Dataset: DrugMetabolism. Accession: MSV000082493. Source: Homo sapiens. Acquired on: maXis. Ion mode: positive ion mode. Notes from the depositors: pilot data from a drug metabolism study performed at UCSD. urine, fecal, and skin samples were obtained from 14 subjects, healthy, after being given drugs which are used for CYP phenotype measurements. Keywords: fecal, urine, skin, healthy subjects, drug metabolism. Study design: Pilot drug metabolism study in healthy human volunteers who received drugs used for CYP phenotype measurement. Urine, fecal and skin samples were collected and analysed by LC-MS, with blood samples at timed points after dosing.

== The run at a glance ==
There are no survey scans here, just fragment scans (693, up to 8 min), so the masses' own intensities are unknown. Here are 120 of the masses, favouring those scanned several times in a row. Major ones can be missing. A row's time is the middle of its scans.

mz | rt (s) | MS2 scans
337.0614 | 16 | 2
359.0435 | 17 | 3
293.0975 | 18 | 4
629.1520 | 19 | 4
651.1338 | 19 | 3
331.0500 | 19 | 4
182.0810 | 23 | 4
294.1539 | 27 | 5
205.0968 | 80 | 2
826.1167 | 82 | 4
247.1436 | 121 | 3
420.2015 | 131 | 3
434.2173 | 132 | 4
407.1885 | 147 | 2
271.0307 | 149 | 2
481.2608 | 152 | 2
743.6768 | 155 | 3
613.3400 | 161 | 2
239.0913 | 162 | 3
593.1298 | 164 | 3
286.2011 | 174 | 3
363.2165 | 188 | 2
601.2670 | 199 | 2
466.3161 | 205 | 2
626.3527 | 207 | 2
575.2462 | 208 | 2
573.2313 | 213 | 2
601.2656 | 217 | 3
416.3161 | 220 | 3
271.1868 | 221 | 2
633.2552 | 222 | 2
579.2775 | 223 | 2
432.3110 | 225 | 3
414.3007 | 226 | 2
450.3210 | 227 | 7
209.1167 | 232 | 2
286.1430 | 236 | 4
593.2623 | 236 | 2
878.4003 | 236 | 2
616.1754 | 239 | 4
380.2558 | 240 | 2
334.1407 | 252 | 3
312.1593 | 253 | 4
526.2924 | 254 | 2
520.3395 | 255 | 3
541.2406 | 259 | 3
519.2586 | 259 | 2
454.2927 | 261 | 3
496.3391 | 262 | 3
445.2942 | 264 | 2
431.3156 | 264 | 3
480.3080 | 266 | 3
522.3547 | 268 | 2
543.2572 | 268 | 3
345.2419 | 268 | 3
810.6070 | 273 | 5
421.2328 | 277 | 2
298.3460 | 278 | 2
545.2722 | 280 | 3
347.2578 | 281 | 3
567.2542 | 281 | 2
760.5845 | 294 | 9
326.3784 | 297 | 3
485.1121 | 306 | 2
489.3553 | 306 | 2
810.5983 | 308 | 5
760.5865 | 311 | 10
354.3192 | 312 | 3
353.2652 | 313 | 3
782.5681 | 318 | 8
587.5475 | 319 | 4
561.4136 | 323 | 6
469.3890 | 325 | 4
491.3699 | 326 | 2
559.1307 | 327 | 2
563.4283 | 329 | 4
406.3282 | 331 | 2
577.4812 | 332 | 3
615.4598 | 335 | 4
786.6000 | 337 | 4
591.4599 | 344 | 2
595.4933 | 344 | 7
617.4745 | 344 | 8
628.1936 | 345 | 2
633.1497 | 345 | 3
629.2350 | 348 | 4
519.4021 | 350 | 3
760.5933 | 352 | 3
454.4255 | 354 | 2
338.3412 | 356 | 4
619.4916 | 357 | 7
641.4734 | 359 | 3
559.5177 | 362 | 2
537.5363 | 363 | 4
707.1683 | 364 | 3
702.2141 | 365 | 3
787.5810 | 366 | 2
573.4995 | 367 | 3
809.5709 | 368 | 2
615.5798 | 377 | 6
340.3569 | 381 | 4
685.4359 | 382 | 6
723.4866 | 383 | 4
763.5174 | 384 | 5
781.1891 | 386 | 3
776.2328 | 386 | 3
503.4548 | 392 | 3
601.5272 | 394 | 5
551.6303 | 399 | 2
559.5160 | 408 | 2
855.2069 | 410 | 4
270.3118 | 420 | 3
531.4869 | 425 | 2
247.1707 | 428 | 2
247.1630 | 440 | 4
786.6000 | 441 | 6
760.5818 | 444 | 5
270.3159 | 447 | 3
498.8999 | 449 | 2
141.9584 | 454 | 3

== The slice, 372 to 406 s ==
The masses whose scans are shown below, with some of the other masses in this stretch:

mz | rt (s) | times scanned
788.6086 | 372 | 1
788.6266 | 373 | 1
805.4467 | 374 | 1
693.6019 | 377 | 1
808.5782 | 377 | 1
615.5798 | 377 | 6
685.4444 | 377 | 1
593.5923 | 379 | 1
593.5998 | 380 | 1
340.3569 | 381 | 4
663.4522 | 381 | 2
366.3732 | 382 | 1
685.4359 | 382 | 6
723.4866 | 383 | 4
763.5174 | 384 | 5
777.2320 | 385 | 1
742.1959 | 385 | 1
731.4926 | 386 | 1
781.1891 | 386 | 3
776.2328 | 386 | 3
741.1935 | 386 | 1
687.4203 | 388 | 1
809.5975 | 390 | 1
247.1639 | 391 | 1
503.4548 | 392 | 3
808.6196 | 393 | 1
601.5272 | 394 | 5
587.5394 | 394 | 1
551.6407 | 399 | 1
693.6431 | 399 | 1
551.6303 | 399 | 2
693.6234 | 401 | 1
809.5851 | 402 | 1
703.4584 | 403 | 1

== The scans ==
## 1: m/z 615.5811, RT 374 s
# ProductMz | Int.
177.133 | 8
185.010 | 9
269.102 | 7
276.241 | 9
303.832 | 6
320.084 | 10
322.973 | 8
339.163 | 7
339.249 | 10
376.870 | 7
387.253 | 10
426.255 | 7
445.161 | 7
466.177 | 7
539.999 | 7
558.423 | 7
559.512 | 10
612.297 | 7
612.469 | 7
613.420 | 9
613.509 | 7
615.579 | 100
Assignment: Tentative composition C38H76N2NaO2+. This ion alone may not settle the call.

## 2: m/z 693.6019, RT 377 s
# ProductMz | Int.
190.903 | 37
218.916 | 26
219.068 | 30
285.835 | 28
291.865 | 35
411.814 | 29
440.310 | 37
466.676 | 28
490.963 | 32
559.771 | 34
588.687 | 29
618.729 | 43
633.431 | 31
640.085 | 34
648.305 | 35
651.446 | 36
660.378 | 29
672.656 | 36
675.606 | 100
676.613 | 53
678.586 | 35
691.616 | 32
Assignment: Reads as inorganic or metal-containing ion.

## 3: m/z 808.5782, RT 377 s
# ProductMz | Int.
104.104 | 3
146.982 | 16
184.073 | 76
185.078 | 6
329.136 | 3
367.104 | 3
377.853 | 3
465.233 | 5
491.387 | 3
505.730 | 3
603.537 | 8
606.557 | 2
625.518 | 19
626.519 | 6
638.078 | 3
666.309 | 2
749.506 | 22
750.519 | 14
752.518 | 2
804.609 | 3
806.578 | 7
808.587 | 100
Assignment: Mass differences fit C3H9N to 749.506. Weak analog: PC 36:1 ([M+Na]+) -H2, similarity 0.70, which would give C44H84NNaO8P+.

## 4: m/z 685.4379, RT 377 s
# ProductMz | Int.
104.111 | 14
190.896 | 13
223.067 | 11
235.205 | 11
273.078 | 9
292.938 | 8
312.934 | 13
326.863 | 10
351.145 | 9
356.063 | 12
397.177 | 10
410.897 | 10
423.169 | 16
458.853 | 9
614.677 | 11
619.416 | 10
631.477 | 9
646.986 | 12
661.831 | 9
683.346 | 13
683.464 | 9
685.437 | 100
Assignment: Tentative composition C42H63NaO4P+. This ion alone may not settle the call.

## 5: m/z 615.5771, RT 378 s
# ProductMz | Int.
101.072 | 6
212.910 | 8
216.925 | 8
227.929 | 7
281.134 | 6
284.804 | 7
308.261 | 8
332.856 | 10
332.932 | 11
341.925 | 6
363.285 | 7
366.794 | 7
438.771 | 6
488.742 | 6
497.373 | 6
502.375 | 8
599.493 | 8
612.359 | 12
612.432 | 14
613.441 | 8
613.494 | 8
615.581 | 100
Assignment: Tentative composition C38H76N2NaO2+. This ion alone may not settle the call.

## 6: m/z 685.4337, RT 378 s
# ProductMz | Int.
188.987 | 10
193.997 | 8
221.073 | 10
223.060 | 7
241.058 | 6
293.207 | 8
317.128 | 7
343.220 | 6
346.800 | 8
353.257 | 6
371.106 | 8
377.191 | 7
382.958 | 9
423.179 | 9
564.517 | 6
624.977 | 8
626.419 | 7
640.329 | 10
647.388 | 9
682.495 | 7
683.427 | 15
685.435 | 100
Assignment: The ion is C42H63NaO4P+. This ion alone may not settle the call.

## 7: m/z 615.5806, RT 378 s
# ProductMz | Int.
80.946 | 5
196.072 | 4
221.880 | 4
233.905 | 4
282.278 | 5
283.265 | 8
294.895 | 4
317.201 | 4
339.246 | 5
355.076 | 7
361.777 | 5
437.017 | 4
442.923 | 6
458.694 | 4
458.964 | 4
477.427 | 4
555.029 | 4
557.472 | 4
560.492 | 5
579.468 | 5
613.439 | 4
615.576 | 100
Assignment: Tentative composition C38H76N2NaO2+. This ion alone may not settle the call.

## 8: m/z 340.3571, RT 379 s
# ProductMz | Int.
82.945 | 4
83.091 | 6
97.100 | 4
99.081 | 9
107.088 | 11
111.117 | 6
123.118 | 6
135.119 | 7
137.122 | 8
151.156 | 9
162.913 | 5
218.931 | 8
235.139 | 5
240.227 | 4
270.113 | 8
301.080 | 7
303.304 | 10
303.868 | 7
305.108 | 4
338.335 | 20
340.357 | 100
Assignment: Tentative composition C22H46NO+. This scan alone may not settle the call.

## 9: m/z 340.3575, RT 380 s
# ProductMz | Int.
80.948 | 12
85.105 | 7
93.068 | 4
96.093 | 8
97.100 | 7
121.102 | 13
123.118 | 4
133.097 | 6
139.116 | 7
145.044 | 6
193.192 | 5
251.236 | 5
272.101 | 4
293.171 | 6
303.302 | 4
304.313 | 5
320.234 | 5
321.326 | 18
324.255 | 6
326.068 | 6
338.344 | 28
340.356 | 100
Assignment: Tentative composition C22H46NO+. This scan alone may not settle the call.

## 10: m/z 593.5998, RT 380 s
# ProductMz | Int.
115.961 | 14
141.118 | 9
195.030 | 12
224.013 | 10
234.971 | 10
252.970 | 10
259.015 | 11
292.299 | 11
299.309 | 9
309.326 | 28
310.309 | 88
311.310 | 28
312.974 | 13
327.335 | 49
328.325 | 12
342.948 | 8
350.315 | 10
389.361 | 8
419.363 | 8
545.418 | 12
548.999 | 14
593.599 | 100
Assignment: Likely formula C38H76N2O2 ([M+H]+, ion C38H77N2O2+). This scan alone may not settle the call.
Annotated peaks:
- 292.299 = C20H38N+
- 309.326 = C20H41N2+
- 310.309 = C20H40NO+
- 327.335 = C20H43N2O+
- 593.599 = C38H77N2O2+ (precursor)
Ranked candidates for C38H76N2O2 [M+H]+:
- CCCCCCCCCCCCCCCCCC(=O)NCCNC(=O)CCCCCCCCCCCCCCCCC: 0.31
- CC(C)CCCCCCCCCCCCCCC(=O)NCCNC(=O)CCCCCCCCCCCCCCC(C)C: 0.08
- something else: 0.61

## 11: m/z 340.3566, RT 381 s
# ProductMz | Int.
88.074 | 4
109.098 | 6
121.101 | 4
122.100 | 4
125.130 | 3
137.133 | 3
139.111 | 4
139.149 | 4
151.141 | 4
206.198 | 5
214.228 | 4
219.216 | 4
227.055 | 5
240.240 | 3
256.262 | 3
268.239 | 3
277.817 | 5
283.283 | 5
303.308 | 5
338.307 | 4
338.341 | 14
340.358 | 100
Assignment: Tentative composition C22H46NO+.

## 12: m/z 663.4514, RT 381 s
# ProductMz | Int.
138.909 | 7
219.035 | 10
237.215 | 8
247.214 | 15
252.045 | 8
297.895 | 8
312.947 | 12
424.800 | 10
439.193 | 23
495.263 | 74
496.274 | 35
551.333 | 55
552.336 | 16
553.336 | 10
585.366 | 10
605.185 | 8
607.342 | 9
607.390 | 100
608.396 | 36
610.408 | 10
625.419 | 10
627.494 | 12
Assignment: Tentatively Tris(2,4-di-tert-butylphenyl)phosphate, CC(C)(C)c1ccc(OP(=O)(Oc2ccc(C(C)(C)C)cc2C(C)(C)C)Oc2ccc(C(C)(C)C)cc2C(C)(C)C)c(C(C)(C)C)c1 or a related isomer (C42H63O4P, [M+H]+). This scan alone may not settle the call.
Annotated peaks:
- 495.263 = C30H40O4P+
- 496.274 = C30H41O4P+•
- 607.390 = C38H56O4P+ (C4H8 lost)
Ranked candidates for C42H63O4P [M+H]+:
- Tris(2,4-di-tert-butylphenyl)phosphate, CC(C)(C)c1ccc(OP(=O)(Oc2ccc(C(C)(C)C)cc2C(C)(C)C)Oc2ccc(C(C)(C)C)cc2C(C)(C)C)c(C(C)(C)C)c1: 0.40
- something else: 0.60

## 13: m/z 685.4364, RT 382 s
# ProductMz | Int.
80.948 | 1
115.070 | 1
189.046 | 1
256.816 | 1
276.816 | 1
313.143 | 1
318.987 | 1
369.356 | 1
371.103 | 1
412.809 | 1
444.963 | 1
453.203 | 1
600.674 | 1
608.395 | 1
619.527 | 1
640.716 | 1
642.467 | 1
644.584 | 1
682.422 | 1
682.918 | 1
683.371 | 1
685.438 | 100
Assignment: Comes out with scan 12, and together they fit one molecule, C42H63O4P, as [M+H]+ there and [M+Na]+ here. The ion is then C42H63NaO4P+.

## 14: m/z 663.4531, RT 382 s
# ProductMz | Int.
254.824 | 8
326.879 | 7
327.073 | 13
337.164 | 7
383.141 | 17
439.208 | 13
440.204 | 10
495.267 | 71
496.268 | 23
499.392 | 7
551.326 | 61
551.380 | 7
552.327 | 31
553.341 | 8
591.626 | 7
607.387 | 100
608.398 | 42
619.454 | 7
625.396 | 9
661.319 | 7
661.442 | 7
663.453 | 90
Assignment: Likely Tris(2,4-di-tert-butylphenyl)phosphate, CC(C)(C)c1ccc(OP(=O)(Oc2ccc(C(C)(C)C)cc2C(C)(C)C)Oc2ccc(C(C)(C)C)cc2C(C)(C)C)c(C(C)(C)C)c1 (C42H63O4P, [M+H]+). Class: Organic phosphoric acids and derivatives.
Annotated peaks:
- 383.141 = C22H24O4P+
- 495.267 = C30H40O4P+
- 551.326 = C34H48O4P+
- 553.341 = C34H50O4P+
- 608.398 = C38H57O4P+•
- 663.453 = C42H64O4P+ (precursor)
Ranked candidates for C42H63O4P [M+H]+:
- Tris(2,4-di-tert-butylphenyl)phosphate, CC(C)(C)c1ccc(OP(=O)(Oc2ccc(C(C)(C)C)cc2C(C)(C)C)Oc2ccc(C(C)(C)C)cc2C(C)(C)C)c(C(C)(C)C)c1: 0.83
- something else: 0.17

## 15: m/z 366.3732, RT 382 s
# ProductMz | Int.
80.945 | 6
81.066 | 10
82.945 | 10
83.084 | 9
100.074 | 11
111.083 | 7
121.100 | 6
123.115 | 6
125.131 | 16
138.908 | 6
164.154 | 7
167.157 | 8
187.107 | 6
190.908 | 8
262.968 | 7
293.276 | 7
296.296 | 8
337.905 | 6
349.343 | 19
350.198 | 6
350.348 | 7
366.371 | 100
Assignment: Tentative composition C24H48NO+. This scan alone may not settle the call.

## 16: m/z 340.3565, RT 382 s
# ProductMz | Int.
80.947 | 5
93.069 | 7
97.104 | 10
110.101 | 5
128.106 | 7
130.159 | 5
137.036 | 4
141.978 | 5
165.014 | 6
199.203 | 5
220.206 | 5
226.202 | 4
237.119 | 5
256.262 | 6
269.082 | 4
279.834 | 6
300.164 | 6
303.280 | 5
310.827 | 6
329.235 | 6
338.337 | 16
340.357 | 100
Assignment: Tentative composition C22H46NO+. This scan alone may not settle the call.

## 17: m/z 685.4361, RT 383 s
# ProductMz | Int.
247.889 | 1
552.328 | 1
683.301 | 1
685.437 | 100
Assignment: Appears at about the same time as scan 14, and the two masses fit one molecule, C42H63O4P, as [M+H]+ there and [M+Na]+ here. So this ion is probably C42H63NaO4P+.

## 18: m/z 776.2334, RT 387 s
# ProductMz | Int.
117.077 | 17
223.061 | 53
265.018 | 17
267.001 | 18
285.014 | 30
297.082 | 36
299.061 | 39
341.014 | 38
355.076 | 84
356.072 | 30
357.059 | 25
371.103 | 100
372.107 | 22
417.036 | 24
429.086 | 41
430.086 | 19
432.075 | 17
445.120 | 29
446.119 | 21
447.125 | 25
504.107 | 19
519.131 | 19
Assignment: Reads as siloxane background ion. This scan alone may not settle the call.

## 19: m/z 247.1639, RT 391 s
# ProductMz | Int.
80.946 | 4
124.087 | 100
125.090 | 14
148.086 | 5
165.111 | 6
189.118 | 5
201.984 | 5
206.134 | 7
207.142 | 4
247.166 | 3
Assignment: C11H19NO4, [M+NH4]+, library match (level 2). SMILES O=C(O)CCC(NC1CCCCC1)C(=O)O The isomer CC(=O)OCC(NC1CCCCC1)C(=O)O fits about as well.
Annotated peaks:
- 165.111 = C7H17O4+ (C4H6N2 lost)
- 247.166 = C11H23N2O4+ (precursor)

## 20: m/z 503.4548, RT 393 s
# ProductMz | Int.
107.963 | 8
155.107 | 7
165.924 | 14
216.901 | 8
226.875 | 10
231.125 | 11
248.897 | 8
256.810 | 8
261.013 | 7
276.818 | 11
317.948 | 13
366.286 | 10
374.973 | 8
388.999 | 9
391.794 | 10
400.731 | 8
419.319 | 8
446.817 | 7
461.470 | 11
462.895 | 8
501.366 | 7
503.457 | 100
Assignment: The ion is C30H60N2NaO2+. This ion alone may not settle the call.

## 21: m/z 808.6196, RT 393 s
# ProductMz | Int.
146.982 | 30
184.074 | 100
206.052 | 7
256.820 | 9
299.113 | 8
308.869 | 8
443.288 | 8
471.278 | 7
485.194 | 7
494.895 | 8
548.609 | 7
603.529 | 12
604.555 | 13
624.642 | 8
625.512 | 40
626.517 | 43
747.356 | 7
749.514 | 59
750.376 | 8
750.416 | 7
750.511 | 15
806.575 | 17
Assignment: Tentative composition C47H87NO7P+.

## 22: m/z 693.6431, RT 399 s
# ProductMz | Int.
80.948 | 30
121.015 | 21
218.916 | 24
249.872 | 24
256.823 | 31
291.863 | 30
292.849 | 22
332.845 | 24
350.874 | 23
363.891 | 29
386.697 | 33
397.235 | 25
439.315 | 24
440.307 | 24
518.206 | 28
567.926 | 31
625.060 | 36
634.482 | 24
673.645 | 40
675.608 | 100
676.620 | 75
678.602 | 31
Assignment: Reads as inorganic or metal-containing ion.

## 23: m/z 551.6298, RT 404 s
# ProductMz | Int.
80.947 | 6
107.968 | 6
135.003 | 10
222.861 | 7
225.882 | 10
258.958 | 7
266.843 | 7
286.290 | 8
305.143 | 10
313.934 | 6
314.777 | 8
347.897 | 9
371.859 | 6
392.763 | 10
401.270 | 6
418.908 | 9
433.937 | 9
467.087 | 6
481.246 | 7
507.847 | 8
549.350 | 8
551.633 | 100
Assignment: Reads as inorganic or metal-containing ion.

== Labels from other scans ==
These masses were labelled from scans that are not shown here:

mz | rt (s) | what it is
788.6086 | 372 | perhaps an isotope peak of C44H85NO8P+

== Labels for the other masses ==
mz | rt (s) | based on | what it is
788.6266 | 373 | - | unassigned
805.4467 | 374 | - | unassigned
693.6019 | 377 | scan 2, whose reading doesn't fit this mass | unassigned
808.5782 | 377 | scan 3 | unassigned
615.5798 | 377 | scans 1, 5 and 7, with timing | probably [M+Na]+ of the molecule that gives 593.5998 (C38H76N2O2)
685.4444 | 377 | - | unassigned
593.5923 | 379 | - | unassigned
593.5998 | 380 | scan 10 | probably C38H76N2O2 [M+H]+
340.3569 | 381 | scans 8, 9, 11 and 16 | tentatively C22H46NO+
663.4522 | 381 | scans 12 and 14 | likely Tris(2,4-di-tert-butylphenyl)phosphate, C42H63O4P [M+H]+, usually a lab contaminant
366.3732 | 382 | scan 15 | tentatively C24H48NO+
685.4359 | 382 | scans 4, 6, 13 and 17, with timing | probably [M+Na]+ of the molecule that gives 663.4522 (likely Tris(2,4-di-tert-butylphenyl)phosphate), usually a lab contaminant
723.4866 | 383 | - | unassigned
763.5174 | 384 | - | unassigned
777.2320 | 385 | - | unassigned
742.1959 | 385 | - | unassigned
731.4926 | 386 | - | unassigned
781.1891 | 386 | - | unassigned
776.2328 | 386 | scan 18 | probably a siloxane background ion
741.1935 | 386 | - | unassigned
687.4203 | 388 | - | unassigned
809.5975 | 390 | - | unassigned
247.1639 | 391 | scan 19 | putatively O=C(O)CCC(NC1CCCCC1)C(=O)O or an isomer, C11H19NO4 [M+NH4]+
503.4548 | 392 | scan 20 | probably C30H60N2NaO2+
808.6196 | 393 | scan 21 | tentatively C47H87NO7P+
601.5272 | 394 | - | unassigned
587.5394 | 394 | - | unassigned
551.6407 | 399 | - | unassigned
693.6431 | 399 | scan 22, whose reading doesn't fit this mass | unassigned
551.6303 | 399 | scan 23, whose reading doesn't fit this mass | unassigned
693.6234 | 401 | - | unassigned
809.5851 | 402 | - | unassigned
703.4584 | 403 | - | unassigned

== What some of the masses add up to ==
- At 380 s, 2 masses probably come from one molecule, C38H76N2O2: 593.5998 [M+H]+ and 615.5798 [M+Na]+.
- At 381 s, 2 masses probably come from one molecule, likely Tris(2,4-di-tert-butylphenyl)phosphate (C42H63O4P), usually a lab contaminant: 663.4522 [M+H]+ and 685.4359 [M+Na]+.